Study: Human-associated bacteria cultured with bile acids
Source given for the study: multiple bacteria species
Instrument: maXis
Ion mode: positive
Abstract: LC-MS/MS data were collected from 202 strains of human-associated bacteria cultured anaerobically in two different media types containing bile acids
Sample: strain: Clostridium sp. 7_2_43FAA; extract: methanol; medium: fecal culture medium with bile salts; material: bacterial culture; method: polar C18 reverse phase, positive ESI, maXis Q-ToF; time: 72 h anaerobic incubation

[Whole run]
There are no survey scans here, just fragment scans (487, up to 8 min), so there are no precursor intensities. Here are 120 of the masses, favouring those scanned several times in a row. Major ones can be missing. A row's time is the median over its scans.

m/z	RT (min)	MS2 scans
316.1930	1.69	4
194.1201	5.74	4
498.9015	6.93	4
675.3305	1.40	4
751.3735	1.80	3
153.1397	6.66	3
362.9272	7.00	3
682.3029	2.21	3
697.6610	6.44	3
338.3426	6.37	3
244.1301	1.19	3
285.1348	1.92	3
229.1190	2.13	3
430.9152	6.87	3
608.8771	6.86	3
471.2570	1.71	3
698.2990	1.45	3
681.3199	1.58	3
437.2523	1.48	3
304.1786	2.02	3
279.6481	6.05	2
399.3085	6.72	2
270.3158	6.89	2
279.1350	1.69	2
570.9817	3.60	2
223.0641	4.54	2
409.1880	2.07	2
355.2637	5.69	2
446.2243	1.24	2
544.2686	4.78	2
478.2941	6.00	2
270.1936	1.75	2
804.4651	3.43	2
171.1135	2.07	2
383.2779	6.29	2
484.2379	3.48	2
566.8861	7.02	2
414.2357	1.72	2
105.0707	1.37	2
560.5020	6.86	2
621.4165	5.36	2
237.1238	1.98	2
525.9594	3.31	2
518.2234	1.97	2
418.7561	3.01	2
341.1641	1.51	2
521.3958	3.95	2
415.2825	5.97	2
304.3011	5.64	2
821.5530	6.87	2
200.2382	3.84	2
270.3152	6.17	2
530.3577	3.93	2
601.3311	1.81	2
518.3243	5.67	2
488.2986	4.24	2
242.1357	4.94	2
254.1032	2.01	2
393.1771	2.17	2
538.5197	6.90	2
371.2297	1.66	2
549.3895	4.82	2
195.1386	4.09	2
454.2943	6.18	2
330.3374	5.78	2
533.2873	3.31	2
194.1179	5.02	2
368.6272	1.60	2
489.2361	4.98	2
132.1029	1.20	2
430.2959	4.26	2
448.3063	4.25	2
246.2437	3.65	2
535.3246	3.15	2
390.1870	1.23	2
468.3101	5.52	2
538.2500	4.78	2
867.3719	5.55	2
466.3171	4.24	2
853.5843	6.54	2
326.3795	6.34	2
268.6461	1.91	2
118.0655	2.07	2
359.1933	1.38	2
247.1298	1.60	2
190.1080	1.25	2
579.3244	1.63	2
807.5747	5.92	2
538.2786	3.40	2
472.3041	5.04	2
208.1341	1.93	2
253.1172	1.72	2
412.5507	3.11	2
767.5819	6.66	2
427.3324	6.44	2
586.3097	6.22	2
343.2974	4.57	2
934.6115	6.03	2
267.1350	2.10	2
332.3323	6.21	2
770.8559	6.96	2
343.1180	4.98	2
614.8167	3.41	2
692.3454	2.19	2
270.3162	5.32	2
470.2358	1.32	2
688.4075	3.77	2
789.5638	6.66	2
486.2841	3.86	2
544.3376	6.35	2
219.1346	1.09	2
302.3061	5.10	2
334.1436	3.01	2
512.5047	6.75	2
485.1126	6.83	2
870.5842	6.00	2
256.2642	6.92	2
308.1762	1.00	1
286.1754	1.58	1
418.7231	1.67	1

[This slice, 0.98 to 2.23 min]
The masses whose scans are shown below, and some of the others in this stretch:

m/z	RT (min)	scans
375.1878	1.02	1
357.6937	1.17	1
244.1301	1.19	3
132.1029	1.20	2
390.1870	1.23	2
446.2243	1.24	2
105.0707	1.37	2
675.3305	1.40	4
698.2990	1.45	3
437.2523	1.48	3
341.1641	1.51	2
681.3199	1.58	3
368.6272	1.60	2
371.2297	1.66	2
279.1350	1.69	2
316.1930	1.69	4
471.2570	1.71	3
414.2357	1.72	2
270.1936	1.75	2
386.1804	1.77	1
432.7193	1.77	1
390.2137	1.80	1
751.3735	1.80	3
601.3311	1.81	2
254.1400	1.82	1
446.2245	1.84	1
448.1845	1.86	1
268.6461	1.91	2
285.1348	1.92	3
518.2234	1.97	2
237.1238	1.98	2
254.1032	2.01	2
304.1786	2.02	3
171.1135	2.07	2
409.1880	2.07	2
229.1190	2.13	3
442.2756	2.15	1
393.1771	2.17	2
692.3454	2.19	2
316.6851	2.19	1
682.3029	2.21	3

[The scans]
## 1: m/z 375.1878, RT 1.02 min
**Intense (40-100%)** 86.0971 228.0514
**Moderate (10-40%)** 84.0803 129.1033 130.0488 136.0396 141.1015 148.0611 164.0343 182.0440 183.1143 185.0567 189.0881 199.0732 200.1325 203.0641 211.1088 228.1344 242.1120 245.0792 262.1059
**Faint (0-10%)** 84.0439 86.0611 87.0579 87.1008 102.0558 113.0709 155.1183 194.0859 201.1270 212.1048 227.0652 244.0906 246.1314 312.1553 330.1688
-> C15H27N4O7+; most likely C15H26N4O7 as [M+H]+. No structure assigned. Confidence 0.92.
Fragment ions: 330.1688 C14H24N3O6+ loss of CH3NO; 312.1553 C14H22N3O5+ loss of CH5NO2; 245.0792 C12H11N3O3+•; 228.1344 C10H18N3O3+; 228.0514 C9H10NO6+; 211.1088 C10H15N2O3+; 200.1325 C13H16N2+•; 199.0732 C8H11N2O4+; 189.0881 C7H13N2O4+; 185.0567 C7H9N2O4+; 183.1143 C9H15N2O2+; 182.0440 C6H6N4O3+•; 164.0343 C8H6NO3+; 155.1183 C8H15N2O+; 148.0611 C5H10NO4+; 136.0396 C7H6NO2+; 129.1033 C6H13N2O+; 113.0709 C5H9N2O+; 102.0558 C4H8NO2+; 86.0971 C5H12N+; 86.0611 C4H8NO+; 84.0803 C5H10N+; 84.0439 C4H6NO+

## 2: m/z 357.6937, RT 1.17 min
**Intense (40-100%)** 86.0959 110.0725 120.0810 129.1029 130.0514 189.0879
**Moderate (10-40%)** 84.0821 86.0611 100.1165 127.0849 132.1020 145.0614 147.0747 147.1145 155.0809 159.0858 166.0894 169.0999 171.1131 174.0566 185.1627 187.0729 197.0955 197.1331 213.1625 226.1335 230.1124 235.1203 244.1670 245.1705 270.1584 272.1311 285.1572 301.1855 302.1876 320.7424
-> By mass alone: 145.0614 C5H9N2O3+, 129.1029 C6H13N2O+, 120.0810 C8H10N+, 86.0959 C5H12N+, 86.0611 C4H8NO+. Possible markers: 120.0810 (phenylalanine immonium), 86.0959 (leucine or isoleucine immonium).

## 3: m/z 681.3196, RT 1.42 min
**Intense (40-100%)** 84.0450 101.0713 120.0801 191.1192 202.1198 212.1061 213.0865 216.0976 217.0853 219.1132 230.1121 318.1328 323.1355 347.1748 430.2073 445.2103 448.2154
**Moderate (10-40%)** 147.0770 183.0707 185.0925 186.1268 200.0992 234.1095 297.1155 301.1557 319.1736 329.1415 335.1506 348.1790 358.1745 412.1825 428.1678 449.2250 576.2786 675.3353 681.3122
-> C29H45N8O11+; most likely C29H44N8O11 as [M+H]+. No structure assigned. Confidence 0.95. Class: Polypeptides.
Ranked candidates for C29H44N8O11 [M+H]+: CC(NC(=O)C(N)Cc1ccccc1)C(=O)NC(CCC(N)=O)C(=O)NC(C(=O)NC(CCC(N)=O)C(=O)NC(CO)C(=O)O)C(C)O (in silico), p=19%; not listed, p=81%
Fragment ions: 576.2786 C26H38N7O8+; 358.1745 C14H24N5O6+; 347.1748 C18H19N8+; 319.1736 C11H23N6O5+; 318.1328 C13H16N7O3+; 301.1557 C17H21N2O3+; 230.1121 C7H14N6O3+•; 219.1132 C12H15N2O2+; 213.0865 C7H11N5O3+•; 202.1198 C8H16N3O3+; 191.1192 C11H15N2O+; 185.0925 C8H13N2O3+; 147.0770 C5H11N2O3+; 101.0713 C4H9N2O+; 84.0450 C4H6NO+

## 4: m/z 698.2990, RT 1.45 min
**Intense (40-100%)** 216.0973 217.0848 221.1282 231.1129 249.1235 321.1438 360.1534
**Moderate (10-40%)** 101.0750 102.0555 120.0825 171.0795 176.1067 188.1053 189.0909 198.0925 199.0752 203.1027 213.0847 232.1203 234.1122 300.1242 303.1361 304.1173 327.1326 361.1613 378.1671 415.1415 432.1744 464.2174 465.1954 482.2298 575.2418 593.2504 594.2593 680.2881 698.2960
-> C29H44N7O13+; most likely C29H43N7O13 as [M+H]+. No structure assigned. Confidence 0.96. Class: Carboxylic acids and derivatives.
Ranked candidates for C29H43N7O13 [M+H]+: CC(O)C(NC(=O)C(N)Cc1ccccc1)C(=O)NC(CCC(=O)O)C(=O)NC(CO)C(=O)NC(CCC(N)=O)C(=O)NC(CO)C(=O)O (in silico), p=17%; not listed, p=83%
Fragment ions: 698.2960 precursor; 680.2881 C29H42N7O12+ loss of H2O; 593.2504 C27H37N4O11+; 465.1954 C16H29N6O10+; 304.1173 C12H14N7O3+; 249.1235 C13H17N2O3+; 232.1203 C11H14N5O+; 231.1129 C13H15N2O2+; 217.0848 C9H9N6O+; 216.0973 C6H12N6O3+•; 213.0847 C4H13N4O6+; 203.1027 C8H15N2O4+; 198.0925 C13H12NO+; 189.0909 C12H13O2+; 176.1067 C9H12N4+•; 171.0795 C10H9N3+•; 102.0555 C4H8NO2+

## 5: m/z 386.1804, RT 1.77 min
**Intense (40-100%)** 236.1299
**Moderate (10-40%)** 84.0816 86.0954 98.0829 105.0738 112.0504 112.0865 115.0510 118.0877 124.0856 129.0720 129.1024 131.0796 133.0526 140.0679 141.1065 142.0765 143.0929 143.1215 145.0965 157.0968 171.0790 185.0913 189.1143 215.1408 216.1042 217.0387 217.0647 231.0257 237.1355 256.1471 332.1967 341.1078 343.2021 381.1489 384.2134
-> By mass alone: 143.0929 C5H11N4O+, 112.0865 C5H10N3+, 112.0504 C4H6N3O+, 84.0816 C5H10N+. Possible markers: 84.0816 (lysine or pipecolate immonium).

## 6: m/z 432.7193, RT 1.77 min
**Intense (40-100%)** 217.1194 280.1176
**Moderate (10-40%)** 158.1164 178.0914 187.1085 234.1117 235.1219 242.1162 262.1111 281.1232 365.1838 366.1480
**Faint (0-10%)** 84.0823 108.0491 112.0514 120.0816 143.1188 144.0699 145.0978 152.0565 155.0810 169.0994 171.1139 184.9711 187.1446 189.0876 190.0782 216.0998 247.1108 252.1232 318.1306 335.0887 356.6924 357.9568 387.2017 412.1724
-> By mass alone: 145.0978 C6H13N2O2+, 143.1188 C7H15N2O+, 120.0816 C8H10N+.

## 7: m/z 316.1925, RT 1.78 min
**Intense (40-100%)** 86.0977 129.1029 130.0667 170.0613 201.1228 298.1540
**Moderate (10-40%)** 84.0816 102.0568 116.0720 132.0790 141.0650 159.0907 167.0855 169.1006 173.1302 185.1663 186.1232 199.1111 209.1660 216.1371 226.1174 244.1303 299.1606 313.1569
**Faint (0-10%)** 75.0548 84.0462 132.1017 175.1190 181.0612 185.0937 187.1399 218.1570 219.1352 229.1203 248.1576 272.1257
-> By mass alone: 84.0816 C5H10N+, 75.0548 C2H7N2O+. Possible markers: 84.0816 (lysine or pipecolate immonium).

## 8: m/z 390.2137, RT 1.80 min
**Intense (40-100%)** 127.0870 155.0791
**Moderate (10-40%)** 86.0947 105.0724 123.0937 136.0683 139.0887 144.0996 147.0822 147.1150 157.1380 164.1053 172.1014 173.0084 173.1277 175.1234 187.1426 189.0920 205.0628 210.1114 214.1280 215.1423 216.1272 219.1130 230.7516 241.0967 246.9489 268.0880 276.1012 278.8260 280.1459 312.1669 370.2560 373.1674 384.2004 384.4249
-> Ion formula probably C19H28N5O4+.

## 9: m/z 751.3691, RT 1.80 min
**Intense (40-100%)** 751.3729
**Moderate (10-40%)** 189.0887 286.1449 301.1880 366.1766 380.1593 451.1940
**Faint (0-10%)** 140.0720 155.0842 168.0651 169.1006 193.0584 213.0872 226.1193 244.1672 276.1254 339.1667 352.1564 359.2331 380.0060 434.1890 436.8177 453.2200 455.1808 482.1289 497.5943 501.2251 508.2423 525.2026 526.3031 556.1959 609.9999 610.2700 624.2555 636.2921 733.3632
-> Mass differences fit H2O to 733.3632. By mass alone: 140.0720 C7H10NO2+.

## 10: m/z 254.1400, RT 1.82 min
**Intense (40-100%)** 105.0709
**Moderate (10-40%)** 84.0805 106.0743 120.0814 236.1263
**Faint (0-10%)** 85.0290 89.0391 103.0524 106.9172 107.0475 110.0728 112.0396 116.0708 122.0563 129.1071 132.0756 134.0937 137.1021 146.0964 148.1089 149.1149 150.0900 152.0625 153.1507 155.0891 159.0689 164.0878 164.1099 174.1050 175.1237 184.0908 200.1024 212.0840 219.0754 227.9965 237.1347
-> Ion formula probably C13H20NO4+. Confidence 0.77.
Fragment ions: 146.0964 C10H12N+; 120.0814 C8H10N+; 116.0708 C5H10NO2+; 112.0396 C5H6NO2+; 105.0709 C8H9+; 89.0391 C7H5+; 85.0290 C4H5O2+; 84.0805 C5H10N+

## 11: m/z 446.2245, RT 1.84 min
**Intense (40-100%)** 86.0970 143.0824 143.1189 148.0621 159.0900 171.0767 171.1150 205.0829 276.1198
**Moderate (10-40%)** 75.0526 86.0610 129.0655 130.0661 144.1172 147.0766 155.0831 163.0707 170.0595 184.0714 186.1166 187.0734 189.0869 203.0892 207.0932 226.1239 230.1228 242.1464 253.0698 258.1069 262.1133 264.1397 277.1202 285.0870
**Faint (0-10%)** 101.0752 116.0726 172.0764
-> C18H32N5O8+; most likely C18H31N5O8 as [M+H]+. No structure assigned. A better scan would help confirm this. Confidence 0.87.
Fragment ions: 285.0870 C15H13N2O4+; 276.1198 C10H18N3O6+; 253.0698 C10H11N3O5+•; 242.1464 C6H20N5O5+; 226.1239 C15H16NO+; 207.0932 C14H11N2+; 205.0829 C7H13N2O5+; 189.0869 C7H13N2O4+; 186.1166 C12H14N2+•; 184.0714 C7H10N3O3+; 172.0764 C11H10NO+; 171.0767 C7H11N2O3+; 170.0595 C9H6N4+•; 155.0831 C7H11N2O2+; 148.0621 C6H6N5+; 147.0766 C5H11N2O3+; 143.1189 C7H15N2O+; 143.0824 C6H11N2O2+; 130.0661 C9H8N+; 129.0655 C5H9N2O2+; 86.0970 C5H12N+; 86.0610 C4H8NO+

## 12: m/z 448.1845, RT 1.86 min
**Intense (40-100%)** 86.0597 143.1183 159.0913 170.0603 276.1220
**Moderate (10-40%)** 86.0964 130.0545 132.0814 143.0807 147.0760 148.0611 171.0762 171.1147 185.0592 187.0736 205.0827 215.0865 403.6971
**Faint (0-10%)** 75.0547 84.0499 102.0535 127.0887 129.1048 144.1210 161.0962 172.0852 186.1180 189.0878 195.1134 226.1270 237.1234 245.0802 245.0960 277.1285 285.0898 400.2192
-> Ion formula probably C20H26N5O7+. A better scan would help confirm this. Confidence 0.80.
Ranked candidates for C20H25N5O7 [M+H]+: NC(=O)CCC(NC(=O)C(CC(=O)O)NC(=O)C(N)Cc1c[nH]c2ccccc12)C(=O)O, p=15%; NC(=O)CC(NC(=O)C(CCC(=O)O)NC(=O)C(N)Cc1c[nH]c2ccccc12)C(=O)O, p=4%; NC(=O)CCC(NC(=O)C(Cc1c[nH]c2ccccc12)NC(=O)C(N)CC(=O)O)C(=O)O, p=4%; not listed, p=77%
Fragment ions: 285.0898 C15H13N2O4+; 277.1285 C12H21O7+; 237.1234 C12H17N2O3+; 215.0865 C17H11+; 205.0827 C7H13N2O5+; 195.1134 C10H15N2O2+; 189.0878 C7H13N2O4+; 185.0592 C10H7N3O+•; 171.0762 C7H11N2O3+; 170.0603 C11H8NO+; 148.0611 C5H10NO4+; 143.1183 C7H15N2O+; 132.0814 C9H10N+; 86.0964 C5H12N+; 86.0597 C4H8NO+

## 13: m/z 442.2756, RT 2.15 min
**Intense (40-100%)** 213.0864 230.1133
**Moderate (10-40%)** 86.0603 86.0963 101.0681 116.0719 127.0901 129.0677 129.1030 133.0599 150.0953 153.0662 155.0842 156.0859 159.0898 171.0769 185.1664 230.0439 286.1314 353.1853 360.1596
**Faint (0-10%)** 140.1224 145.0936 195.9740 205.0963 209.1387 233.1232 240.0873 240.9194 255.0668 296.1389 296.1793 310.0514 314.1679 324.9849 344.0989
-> By mass alone: 171.0769 C7H11N2O3+, 129.1030 C6H13N2O+, 116.0719 C5H10NO2+, 86.0963 C5H12N+, 86.0603 C4H8NO+. Possible markers: 86.0963 (leucine or isoleucine immonium).

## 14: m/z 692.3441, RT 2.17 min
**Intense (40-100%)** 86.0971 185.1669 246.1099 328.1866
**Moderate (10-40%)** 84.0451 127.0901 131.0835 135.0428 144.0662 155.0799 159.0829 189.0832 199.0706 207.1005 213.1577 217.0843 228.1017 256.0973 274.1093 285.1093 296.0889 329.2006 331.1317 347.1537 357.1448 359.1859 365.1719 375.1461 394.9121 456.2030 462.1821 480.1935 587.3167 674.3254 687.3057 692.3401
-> By mass alone: 144.0662 C6H10NO3+, 86.0971 C5H12N+, 84.0451 C4H6NO+. Possible markers: 86.0971 (leucine or isoleucine immonium), 84.0451 (glutamate or glutamine fragment).

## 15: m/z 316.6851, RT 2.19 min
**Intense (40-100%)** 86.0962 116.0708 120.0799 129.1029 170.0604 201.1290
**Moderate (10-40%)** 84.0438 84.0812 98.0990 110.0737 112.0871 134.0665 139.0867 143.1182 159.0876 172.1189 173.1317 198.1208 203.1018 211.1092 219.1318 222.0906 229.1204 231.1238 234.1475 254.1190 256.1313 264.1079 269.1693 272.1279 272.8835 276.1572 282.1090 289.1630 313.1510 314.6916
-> By mass alone: 116.0708 C5H10NO2+, 112.0871 C5H10N3+, 86.0962 C5H12N+, 84.0812 C5H10N+. Possible markers: 86.0962 (leucine or isoleucine immonium), 84.0812 (lysine or pipecolate immonium).

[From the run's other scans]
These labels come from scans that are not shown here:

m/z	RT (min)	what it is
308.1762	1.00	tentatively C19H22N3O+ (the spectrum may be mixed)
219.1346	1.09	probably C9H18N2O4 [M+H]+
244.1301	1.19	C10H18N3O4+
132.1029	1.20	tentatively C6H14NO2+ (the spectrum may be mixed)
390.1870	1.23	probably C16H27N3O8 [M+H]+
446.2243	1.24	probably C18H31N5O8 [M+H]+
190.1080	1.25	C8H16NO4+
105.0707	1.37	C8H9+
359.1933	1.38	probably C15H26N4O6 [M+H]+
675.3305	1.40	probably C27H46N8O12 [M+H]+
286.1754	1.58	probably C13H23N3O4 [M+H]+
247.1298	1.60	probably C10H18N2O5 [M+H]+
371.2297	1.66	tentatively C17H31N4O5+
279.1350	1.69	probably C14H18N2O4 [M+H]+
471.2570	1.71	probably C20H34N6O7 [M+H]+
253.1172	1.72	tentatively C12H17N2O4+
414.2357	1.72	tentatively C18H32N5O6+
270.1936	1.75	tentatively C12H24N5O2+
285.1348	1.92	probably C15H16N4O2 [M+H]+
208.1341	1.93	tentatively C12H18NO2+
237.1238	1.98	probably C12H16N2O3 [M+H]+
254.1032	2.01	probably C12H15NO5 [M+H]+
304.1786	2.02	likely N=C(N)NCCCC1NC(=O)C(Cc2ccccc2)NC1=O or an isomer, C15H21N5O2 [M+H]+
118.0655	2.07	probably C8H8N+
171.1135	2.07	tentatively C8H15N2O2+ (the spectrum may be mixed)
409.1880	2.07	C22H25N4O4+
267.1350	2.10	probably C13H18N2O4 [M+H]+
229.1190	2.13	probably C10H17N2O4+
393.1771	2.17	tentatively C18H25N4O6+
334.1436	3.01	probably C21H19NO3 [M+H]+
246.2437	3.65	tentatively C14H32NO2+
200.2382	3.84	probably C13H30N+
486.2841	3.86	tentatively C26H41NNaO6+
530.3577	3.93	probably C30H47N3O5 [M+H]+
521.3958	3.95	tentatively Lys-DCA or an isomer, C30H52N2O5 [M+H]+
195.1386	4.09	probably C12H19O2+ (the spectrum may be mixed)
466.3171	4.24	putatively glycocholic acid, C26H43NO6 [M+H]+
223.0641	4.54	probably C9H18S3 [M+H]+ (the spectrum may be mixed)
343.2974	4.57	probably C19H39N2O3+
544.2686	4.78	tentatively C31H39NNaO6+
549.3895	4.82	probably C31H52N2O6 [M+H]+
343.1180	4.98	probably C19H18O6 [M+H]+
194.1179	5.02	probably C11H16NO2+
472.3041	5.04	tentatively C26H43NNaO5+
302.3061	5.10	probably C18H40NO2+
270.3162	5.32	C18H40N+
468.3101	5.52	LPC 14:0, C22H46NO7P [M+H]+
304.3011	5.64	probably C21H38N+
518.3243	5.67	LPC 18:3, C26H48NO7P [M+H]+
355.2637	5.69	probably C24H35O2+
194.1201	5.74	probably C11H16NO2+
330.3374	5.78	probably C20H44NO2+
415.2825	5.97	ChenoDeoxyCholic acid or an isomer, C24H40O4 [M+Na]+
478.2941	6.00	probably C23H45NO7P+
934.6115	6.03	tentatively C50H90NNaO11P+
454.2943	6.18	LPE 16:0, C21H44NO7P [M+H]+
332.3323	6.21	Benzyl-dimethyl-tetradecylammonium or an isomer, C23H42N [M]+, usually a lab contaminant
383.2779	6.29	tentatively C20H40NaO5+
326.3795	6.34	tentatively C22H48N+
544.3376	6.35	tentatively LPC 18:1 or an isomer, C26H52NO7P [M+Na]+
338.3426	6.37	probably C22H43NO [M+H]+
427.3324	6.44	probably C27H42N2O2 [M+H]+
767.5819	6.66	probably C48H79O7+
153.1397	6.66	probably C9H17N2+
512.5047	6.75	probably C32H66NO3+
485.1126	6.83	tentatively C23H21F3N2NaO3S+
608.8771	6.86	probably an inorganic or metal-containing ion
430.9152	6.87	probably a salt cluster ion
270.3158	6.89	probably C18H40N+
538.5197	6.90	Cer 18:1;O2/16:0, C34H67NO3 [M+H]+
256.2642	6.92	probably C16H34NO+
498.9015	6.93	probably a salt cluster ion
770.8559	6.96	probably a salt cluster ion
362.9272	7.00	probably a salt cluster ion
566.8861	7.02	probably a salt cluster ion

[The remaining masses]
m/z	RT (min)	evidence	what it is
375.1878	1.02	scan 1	probably C15H26N4O7 [M+H]+
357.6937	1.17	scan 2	unlabelled
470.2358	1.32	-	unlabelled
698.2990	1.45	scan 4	probably C29H43N7O13 [M+H]+
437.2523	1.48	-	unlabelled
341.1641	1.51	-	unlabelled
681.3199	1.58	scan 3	probably C29H44N8O11 [M+H]+
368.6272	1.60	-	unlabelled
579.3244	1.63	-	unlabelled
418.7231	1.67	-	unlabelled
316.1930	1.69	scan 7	unlabelled
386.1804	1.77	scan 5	unlabelled
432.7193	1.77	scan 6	unlabelled
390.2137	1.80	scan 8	tentatively C19H28N5O4+
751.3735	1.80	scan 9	unlabelled
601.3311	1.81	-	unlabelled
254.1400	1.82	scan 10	tentatively C13H20NO4+
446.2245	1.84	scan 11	probably C18H31N5O8 [M+H]+
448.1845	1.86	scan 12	tentatively C20H26N5O7+
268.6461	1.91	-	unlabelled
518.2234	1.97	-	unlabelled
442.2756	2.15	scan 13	unlabelled
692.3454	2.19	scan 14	unlabelled
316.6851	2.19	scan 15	unlabelled
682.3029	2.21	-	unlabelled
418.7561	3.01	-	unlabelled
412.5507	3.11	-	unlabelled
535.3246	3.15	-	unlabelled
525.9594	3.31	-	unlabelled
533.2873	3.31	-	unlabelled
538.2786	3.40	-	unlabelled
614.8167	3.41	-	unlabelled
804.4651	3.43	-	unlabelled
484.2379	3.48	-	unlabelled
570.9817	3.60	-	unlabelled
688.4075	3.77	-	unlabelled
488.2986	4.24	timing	probably [M+Na]+ of the molecule that gives 466.3171 (putatively glycocholic acid)
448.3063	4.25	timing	probably [M+H-H2O]+ of the molecule that gives 466.3171 (putatively glycocholic acid)
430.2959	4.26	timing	probably [M+H-2H2O]+ of the molecule that gives 466.3171 (putatively glycocholic acid)
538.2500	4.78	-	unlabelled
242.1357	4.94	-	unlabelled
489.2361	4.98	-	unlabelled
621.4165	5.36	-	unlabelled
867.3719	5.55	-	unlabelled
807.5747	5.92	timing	probably [2M+Na]+ of the molecule that gives 415.2825 (ChenoDeoxyCholic acid or an isomer)
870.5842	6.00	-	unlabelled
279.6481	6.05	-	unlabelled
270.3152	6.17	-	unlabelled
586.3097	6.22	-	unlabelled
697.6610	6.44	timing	probably [2M+Na]+ of the molecule that gives 338.3426 (C22H43NO)
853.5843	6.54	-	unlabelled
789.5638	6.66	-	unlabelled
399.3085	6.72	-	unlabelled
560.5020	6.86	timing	probably [M+Na]+ of the molecule that gives 538.5197 (Cer 18:1;O2/16:0)
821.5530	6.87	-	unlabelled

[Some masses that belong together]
- At 4.24 min, 4 masses probably come from one molecule, putatively glycocholic acid (C26H43NO6): 466.3171 [M+H]+, 488.2986 [M+Na]+, 448.3063 [M+H-H2O]+ and 430.2959 [M+H-2H2O]+.
- At 5.97 min, 2 masses probably come from one molecule, ChenoDeoxyCholic acid or an isomer (C24H40O4): 415.2825 [M+Na]+ and 807.5747 [2M+Na]+.
- At 6.37 min, 2 masses probably come from one molecule, C22H43NO: 338.3426 [M+H]+ and 697.6610 [2M+Na]+.
- At 6.90 min, 2 masses probably come from one molecule, Cer 18:1;O2/16:0 (C34H67NO3): 538.5197 [M+H]+ and 560.5020 [M+Na]+.